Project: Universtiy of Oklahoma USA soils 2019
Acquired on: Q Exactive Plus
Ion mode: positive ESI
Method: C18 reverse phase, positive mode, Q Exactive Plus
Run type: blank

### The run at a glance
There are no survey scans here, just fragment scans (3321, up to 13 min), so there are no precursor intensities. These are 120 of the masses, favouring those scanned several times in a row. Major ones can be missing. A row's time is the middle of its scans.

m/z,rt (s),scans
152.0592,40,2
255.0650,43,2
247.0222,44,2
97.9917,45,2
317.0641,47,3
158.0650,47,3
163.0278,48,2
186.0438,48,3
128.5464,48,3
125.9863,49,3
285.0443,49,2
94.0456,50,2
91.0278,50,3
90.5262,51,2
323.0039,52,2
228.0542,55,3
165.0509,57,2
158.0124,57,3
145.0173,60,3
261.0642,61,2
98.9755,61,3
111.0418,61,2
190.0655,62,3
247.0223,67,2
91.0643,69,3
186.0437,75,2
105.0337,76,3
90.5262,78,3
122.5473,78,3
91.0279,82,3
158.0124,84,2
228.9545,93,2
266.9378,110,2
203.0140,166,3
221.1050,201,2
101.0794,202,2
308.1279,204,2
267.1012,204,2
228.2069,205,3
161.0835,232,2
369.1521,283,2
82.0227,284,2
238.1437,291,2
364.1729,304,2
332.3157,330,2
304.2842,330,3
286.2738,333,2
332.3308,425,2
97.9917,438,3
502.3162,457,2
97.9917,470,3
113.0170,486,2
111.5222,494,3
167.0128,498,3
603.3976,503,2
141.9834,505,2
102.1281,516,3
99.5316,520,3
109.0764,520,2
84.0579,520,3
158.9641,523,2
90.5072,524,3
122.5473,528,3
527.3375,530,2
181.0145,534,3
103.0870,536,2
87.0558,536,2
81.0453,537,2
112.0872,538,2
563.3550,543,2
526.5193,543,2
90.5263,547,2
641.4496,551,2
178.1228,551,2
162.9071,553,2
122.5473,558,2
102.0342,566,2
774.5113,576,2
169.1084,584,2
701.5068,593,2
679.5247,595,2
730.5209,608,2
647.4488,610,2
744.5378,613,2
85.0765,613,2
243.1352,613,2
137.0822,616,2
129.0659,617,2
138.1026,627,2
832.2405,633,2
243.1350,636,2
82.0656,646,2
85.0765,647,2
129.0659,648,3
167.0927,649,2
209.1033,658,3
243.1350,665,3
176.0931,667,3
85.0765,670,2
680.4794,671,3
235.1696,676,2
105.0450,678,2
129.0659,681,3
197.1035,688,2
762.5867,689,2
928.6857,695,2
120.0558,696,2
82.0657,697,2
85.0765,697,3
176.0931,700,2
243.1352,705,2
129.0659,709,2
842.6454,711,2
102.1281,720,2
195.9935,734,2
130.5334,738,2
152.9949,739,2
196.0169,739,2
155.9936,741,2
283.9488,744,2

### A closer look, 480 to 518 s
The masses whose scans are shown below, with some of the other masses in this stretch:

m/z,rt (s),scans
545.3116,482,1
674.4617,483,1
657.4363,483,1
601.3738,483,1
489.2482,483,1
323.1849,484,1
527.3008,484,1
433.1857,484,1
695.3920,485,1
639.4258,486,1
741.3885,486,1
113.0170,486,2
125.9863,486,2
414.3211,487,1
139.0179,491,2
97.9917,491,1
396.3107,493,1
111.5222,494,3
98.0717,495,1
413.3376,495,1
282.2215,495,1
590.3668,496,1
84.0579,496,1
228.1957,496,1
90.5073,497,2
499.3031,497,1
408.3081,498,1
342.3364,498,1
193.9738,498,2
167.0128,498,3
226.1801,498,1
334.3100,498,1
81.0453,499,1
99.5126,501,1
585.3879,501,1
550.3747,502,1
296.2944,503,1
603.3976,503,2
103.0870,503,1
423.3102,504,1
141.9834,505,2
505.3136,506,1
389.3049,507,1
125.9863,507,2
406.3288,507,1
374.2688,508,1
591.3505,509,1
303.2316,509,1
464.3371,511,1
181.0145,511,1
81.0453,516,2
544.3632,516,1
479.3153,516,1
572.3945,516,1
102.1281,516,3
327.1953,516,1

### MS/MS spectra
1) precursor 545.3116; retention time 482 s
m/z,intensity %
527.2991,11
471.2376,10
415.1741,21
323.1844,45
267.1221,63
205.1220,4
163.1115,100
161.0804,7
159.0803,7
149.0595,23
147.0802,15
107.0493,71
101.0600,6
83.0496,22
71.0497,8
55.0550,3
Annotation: Composition C31H45O8+; not identified further.
Peak assignments:
- 71.0497 C4H7O+
- 83.0496 C5H7O+
- 101.0600 C5H9O2+
- 107.0493 C7H7O+
- 147.0802 C10H11O+
- 149.0595 C9H9O2+
- 159.0803 C11H11O+
- 161.0804 C7H13O4+
- 163.1115 C11H15O+
- 205.1220 C13H17O2+
- 267.1221 C14H19O5+
- 323.1844 C18H27O5+
- 415.1741 C23H27O7+
- 471.2376 C27H35O7+
- 527.2991 C31H43O7+

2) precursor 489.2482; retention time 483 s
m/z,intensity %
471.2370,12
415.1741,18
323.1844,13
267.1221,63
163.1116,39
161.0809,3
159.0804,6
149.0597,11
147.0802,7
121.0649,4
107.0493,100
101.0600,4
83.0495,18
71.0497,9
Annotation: Composition C27H37O8+; not identified further.
Peak assignments:
- 71.0497 C4H7O+
- 83.0495 C5H7O+
- 101.0600 C5H9O2+
- 107.0493 C7H7O+
- 147.0802 C10H11O+
- 149.0597 C9H9O2+
- 159.0804 C11H11O+
- 163.1116 C11H15O+
- 267.1221 C14H19O5+
- 323.1844 C18H27O5+
- 415.1741 C23H27O7+
- 471.2370 C27H35O7+

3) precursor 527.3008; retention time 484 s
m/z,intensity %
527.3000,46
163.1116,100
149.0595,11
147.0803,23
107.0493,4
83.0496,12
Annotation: Composition C31H43O7+; not identified further. This ion alone may not settle the call.
Peak assignments:
- 83.0496 C5H7O+
- 107.0493 C7H7O+
- 147.0803 C10H11O+
- 149.0595 C9H9O2+
- 163.1116 C11H15O+
- 527.3000 precursor

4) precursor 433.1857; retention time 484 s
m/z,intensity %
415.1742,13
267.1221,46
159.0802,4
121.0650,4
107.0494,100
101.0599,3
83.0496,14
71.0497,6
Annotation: Composition C23H29O8+; not identified further.
Peak assignments:
- 71.0497 C4H7O+
- 83.0496 C5H7O+
- 107.0494 C7H7O+
- 267.1221 C14H19O5+
- 415.1742 C23H27O7+

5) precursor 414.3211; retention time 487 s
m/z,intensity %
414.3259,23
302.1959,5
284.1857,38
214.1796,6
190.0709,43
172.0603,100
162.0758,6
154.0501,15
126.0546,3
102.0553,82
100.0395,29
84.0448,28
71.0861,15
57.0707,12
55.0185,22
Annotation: C23H44NO5+; most likely C23H43NO5 as [M+H]+. No structure assigned.
Peak assignments:
- 55.0185 C3H3O+
- 57.0707 C4H9+
- 71.0861 C5H11+
- 84.0448 C4H6NO+
- 100.0395 C4H6NO2+
- 102.0553 C4H8NO2+
- 154.0501 C7H8NO3+
- 162.0758 C6H12NO4+
- 172.0603 C7H10NO4+
- 190.0709 C7H12NO5+
- 214.1796 C12H24NO2+
- 284.1857 C15H26NO4+
- 302.1959 C15H28NO5+
- 414.3259 precursor

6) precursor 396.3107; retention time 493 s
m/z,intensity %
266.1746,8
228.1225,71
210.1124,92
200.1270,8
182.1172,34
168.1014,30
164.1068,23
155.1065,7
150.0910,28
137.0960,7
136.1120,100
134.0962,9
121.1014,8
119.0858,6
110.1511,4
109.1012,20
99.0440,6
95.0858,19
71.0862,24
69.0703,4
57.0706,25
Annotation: Composition C23H42NO4+; not identified further.
Peak assignments:
- 57.0706 C4H9+
- 69.0703 C5H9+
- 71.0862 C5H11+
- 95.0858 C7H11+
- 99.0440 C5H7O2+
- 109.1012 C8H13+
- 119.0858 C9H11+
- 121.1014 C9H13+
- 134.0962 C9H12N+
- 136.1120 C9H14N+
- 137.0960 C9H13O+
- 150.0910 C9H12NO+
- 155.1065 C9H15O2+
- 164.1068 C10H14NO+
- 168.1014 C9H14NO2+
- 182.1172 C10H16NO2+
- 210.1124 C11H16NO3+
- 228.1225 C11H18NO4+
- 266.1746 C15H24NO3+

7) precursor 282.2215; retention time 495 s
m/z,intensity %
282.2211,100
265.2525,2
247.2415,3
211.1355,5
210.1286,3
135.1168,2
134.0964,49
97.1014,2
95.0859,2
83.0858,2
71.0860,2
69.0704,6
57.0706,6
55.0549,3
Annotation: Composition C20H28N+; not identified further.
Candidates for C20H27N [M+H]+, with the chance of each:
- DBDPA, CC(C)(C)c1ccc(Nc2ccc(C(C)(C)C)cc2)cc1: 10%
- N-phenyl-4-(2,4,4-trimethylpentan-2-yl)aniline, CC(C)(C)CC(C)(C)c1ccc(Nc2ccccc2)cc1: 5%
- not listed: 85%
Peak assignments:
- 55.0549 C4H7+
- 57.0706 C4H9+
- 69.0704 C5H9+
- 134.0964 C9H12N+
- 210.1286 C15H16N+
- 211.1355 C15H17N+•
- 282.2211 precursor

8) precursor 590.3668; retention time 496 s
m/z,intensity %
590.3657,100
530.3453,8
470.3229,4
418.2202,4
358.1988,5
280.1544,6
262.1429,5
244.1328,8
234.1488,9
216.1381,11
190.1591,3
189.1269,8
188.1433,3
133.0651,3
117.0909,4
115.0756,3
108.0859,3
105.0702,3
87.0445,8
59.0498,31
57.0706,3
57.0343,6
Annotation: Mass differences fit C2H4O2 to 530.3453. Tentative formulas, best first: C26H57NO11P+, score 0.55; C31H53NNaO8+, score 0.26. If right, neutral C26H56NO11P, [M+H]+. If C26H57NO11P+: fragment formulas: 530.3453 C24H53NO9P+, 470.3229 C22H49NO7P+, 418.2202 C16H37NO9P+, 358.1988 C14H33NO7P+, 280.1544 C15H22NO4+, 244.1328 C15H18NO2+, 234.1488 C14H20NO2+, 216.1381 C14H18NO+, 190.1591 C13H20N+, 189.1269 C13H17O+, 188.1433 C13H18N+, 133.0651 C9H9O+, 117.0909 C6H13O2+, 115.0756 C6H11O2+, 105.0702 C8H9+, 87.0445 C4H7O2+, 59.0498 C3H7O+, 57.0706 C4H9+, 57.0343 C3H5O+. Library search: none.

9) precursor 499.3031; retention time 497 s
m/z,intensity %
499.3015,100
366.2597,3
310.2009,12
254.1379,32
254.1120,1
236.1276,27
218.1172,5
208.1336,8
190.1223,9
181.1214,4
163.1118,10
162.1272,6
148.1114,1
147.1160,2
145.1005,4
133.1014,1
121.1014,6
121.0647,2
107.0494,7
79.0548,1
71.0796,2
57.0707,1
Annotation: Tentative composition C28H44NaO6+. This ion alone may not settle the call.

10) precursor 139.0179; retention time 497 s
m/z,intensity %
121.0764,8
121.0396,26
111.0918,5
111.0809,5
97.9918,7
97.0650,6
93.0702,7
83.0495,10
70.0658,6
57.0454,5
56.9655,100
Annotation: Reads as calcium adduct ion (CaC4H7N2O+). A better scan would help confirm this.

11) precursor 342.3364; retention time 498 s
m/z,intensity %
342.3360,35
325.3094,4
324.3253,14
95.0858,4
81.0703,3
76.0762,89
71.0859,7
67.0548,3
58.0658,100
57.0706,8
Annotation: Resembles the [M+H]+ spectrum of Lauric isopropanolamide (CCCCCCCCCCCC(=O)NCC(C)O, m/z 258.2428); the precursor differs by +C6H12. Formula C21H43NO2, [M+H]+. Likely change: C6H12 more (longer chain).
Peak assignments:
- 57.0706 C4H9+
- 58.0658 C3H8N+
- 67.0548 C5H7+
- 71.0859 C5H11+
- 76.0762 C3H10NO+
- 81.0703 C6H9+
- 95.0858 C7H11+
- 324.3253 C21H42NO+
- 325.3094 C21H41O2+
- 342.3360 precursor

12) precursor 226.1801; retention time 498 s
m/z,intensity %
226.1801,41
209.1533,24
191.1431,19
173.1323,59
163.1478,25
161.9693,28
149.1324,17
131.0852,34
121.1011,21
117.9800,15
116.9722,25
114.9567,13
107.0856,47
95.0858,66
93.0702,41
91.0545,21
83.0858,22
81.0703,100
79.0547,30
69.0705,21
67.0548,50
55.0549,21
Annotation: Composition C13H24NO2+; not identified further.
Peak assignments:
- 55.0549 C4H7+
- 67.0548 C5H7+
- 69.0705 C5H9+
- 79.0547 C6H7+
- 81.0703 C6H9+
- 83.0858 C6H11+
- 91.0545 C7H7+
- 93.0702 C7H9+
- 95.0858 C7H11+
- 107.0856 C8H11+
- 121.1011 C9H13+
- 131.0852 C10H11+
- 149.1324 C11H17+
- 163.1478 C12H19+
- 173.1323 C13H17+
- 191.1431 C13H19O+
- 209.1533 C13H21O2+
- 226.1801 precursor

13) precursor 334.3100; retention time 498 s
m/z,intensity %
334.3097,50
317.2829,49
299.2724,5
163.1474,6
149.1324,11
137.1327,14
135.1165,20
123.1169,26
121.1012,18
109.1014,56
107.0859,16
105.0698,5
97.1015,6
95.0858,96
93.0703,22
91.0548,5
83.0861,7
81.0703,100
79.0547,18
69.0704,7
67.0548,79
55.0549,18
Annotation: Composition C22H40NO+; not identified further.
Peak assignments:
- 55.0549 C4H7+
- 67.0548 C5H7+
- 69.0704 C5H9+
- 79.0547 C6H7+
- 81.0703 C6H9+
- 83.0861 C6H11+
- 91.0548 C7H7+
- 93.0703 C7H9+
- 95.0858 C7H11+
- 97.1015 C7H13+
- 105.0698 C8H9+
- 107.0859 C8H11+
- 109.1014 C8H13+
- 121.1012 C9H13+
- 123.1169 C9H15+
- 135.1165 C10H15+
- 137.1327 C10H17+
- 149.1324 C11H17+
- 334.3097 precursor

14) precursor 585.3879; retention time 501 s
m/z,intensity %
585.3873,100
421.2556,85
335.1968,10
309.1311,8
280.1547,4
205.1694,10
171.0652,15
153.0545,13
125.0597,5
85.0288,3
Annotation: Tentative formulas, best first: C32H54N2NaO6+, score 0.19. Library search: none.

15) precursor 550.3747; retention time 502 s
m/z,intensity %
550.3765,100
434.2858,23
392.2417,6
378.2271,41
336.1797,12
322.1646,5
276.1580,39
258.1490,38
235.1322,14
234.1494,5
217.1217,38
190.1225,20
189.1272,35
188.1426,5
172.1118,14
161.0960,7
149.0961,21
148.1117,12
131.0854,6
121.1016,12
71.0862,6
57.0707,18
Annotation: Tentative composition C31H52NO7+. A better scan would help confirm this.
Peak assignments:
- 57.0707 C4H9+
- 71.0862 C5H11+
- 121.1016 C9H13+
- 131.0854 C10H11+
- 148.1117 C10H14N+
- 149.0961 C10H13O+
- 161.0960 C11H13O+
- 172.1118 C12H14N+
- 189.1272 C13H17O+
- 190.1225 C12H16NO+
- 217.1217 C14H17O2+
- 234.1494 C14H20NO2+
- 258.1490 C16H20NO2+
- 322.1646 C17H24NO5+
- 336.1797 C18H26NO5+
- 378.2271 C21H32NO5+
- 550.3765 precursor

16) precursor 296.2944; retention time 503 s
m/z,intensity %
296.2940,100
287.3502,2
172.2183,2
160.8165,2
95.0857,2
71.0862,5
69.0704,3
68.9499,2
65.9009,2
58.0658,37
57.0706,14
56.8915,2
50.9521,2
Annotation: Composition C19H38NO+; not identified further.
Peak assignments:
- 57.0706 C4H9+
- 58.0658 C3H8N+
- 69.0704 C5H9+
- 71.0862 C5H11+
- 95.0857 C7H11+
- 296.2940 precursor

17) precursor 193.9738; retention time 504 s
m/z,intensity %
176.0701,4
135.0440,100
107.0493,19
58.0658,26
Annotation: No confident formula. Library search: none.

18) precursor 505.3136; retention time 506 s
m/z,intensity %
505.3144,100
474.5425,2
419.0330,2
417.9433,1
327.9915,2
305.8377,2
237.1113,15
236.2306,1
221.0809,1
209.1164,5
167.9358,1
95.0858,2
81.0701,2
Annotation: Tentative composition C27H46NaO7+.

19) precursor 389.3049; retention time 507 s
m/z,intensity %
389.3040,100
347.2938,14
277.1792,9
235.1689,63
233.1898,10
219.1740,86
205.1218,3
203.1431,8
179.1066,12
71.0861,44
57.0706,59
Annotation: Composition C25H41O3+; not identified further.
Peak assignments:
- 57.0706 C4H9+
- 71.0861 C5H11+
- 179.1066 C11H15O2+
- 203.1431 C14H19O+
- 219.1740 C15H23O+
- 233.1898 C16H25O+
- 235.1689 C15H23O2+
- 277.1792 C17H25O3+
- 347.2938 C23H39O2+
- 389.3040 precursor

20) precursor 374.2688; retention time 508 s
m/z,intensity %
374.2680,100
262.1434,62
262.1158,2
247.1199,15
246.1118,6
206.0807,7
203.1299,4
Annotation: Tentative composition C23H36NO3+.
Peak assignments:
- 206.0807 C11H12NO3+
- 246.1118 C14H16NO3+
- 247.1199 C14H17NO3+•
- 262.1434 C15H20NO3+
- 374.2680 precursor

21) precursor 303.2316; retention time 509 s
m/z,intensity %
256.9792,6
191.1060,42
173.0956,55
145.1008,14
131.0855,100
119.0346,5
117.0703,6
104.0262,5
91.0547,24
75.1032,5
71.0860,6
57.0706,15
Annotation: Composition C20H31O2+; not identified further.
Peak assignments:
- 57.0706 C4H9+
- 71.0860 C5H11+
- 91.0547 C7H7+
- 117.0703 C9H9+
- 131.0855 C10H11+
- 145.1008 C11H13+
- 173.0956 C12H13O+
- 191.1060 C12H15O2+

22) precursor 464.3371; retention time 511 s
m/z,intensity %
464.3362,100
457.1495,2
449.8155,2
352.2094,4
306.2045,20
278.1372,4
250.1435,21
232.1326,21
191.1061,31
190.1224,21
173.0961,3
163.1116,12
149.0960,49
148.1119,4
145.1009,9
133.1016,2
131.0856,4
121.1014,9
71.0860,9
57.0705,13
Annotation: Tentative composition C27H46NO5+.
Peak assignments:
- 57.0705 C4H9+
- 71.0860 C5H11+
- 121.1014 C9H13+
- 131.0856 C10H11+
- 133.1016 C10H13+
- 145.1009 C11H13+
- 148.1119 C10H14N+
- 149.0960 C10H13O+
- 163.1116 C11H15O+
- 173.0961 C12H13O+
- 190.1224 C12H16NO+
- 191.1061 C12H15O2+
- 232.1326 C14H18NO2+
- 250.1435 C14H20NO3+
- 464.3362 precursor

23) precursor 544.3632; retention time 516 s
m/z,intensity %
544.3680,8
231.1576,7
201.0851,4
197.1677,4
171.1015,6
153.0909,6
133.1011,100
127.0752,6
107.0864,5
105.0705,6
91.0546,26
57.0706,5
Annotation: C32H50NO6+; most likely C32H46O6 as [M+NH4]+. No structure assigned.
Peak assignments:
- 57.0706 C4H9+
- 91.0546 C7H7+
- 105.0705 C8H9+
- 107.0864 C8H11+
- 127.0752 C7H11O2+
- 133.1011 C10H13+
- 153.0909 C9H13O2+
- 171.1015 C9H15O3+
- 544.3680 precursor

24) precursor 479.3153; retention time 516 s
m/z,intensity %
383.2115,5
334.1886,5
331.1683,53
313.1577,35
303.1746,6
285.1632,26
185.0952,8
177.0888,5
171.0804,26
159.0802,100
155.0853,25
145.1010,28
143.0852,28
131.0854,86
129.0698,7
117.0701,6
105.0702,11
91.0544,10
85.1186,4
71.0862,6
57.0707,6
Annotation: Tentative composition C31H43O4+.
Peak assignments:
- 57.0707 C4H9+
- 71.0862 C5H11+
- 91.0544 C7H7+
- 105.0702 C8H9+
- 117.0701 C9H9+
- 129.0698 C10H9+
- 131.0854 C10H11+
- 143.0852 C11H11+
- 145.1010 C11H13+
- 155.0853 C12H11+
- 159.0802 C11H11O+
- 171.0804 C12H11O+
- 303.1746 C22H23O+

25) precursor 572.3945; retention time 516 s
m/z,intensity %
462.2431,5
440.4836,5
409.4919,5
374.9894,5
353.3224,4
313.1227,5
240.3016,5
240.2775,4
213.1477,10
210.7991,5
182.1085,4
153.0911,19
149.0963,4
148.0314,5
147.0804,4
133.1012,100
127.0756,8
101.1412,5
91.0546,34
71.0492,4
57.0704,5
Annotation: C34H54NO6+; most likely C34H50O6 as [M+NH4]+. No structure assigned.
Peak assignments:
- 57.0704 C4H9+
- 91.0546 C7H7+
- 127.0756 C7H11O2+
- 133.1012 C10H13+
- 147.0804 C10H11O+
- 149.0963 C10H13O+
- 153.0911 C9H13O2+
- 313.1227 C22H17O2+
- 353.3224 C26H41+

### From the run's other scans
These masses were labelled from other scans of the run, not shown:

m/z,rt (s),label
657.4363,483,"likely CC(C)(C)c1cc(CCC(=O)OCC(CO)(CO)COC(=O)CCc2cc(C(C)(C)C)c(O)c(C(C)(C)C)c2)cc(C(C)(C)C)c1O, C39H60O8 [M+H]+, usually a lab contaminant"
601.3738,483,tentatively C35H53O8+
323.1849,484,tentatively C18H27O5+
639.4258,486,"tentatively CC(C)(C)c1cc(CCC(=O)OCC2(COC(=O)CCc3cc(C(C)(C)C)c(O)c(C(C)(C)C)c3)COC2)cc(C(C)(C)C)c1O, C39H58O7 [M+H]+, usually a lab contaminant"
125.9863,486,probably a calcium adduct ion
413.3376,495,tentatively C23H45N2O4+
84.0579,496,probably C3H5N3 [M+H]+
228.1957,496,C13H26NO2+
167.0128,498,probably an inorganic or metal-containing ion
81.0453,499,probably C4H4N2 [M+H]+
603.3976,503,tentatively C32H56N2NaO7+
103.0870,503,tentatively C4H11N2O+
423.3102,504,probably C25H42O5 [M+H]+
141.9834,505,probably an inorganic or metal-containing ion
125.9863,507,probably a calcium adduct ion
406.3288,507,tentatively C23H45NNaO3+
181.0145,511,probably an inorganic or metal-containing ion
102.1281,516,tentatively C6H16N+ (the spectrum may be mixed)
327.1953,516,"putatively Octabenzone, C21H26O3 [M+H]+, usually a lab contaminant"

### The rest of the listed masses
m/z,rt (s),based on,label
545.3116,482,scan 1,C31H45O8+
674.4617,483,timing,"probably [M+NH4]+ of the molecule that gives 657.4363 (C39H60O8), usually a lab contaminant"
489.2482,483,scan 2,C27H37O8+
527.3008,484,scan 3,probably C31H43O7+
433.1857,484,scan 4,C23H29O8+
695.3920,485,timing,"probably [M+K]+ of the molecule that gives 657.4363 (C39H60O8), usually a lab contaminant"
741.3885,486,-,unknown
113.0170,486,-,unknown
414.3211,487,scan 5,probably C23H43NO5 [M+H]+
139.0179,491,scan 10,probably a calcium adduct ion
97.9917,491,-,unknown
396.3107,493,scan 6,C23H42NO4+
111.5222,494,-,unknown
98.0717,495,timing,probably [M+NH4]+ of the molecule that gives 81.0453 (C4H4N2)
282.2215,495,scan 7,C20H28N+
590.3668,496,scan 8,unknown
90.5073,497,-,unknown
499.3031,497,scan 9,tentatively C28H44NaO6+
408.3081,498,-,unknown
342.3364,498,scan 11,probably C21H43NO2 [M+H]+
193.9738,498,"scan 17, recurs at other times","unknown (perhaps background, or a peak's tail)"
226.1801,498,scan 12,C13H24NO2+
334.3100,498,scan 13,C22H40NO+
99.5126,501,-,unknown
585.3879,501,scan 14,unknown
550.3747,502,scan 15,tentatively C31H52NO7+
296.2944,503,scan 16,C19H38NO+
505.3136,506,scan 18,tentatively C27H46NaO7+
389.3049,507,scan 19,C25H41O3+
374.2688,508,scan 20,tentatively C23H36NO3+
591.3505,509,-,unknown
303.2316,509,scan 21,C20H31O2+
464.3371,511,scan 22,tentatively C27H46NO5+
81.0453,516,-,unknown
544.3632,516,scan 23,probably C32H46O6 [M+NH4]+
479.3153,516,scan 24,tentatively C31H43O4+
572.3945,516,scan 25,probably C34H50O6 [M+NH4]+

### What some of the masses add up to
- At 483 s, 3 masses probably come from one molecule, likely CC(C)(C)c1cc(CCC(=O)OCC(CO)(CO)COC(=O)CCc2cc(C(C)(C)C)c(O)c(C(C)(C)C)c2)cc(C(C)(C)C)c1O (C39H60O8), usually a lab contaminant: 657.4363 [M+H]+, 674.4617 [M+NH4]+ and 695.3920 [M+K]+.
- At 499 s, 2 masses probably come from one molecule, C4H4N2: 81.0453 [M+H]+ and 98.0717 [M+NH4]+.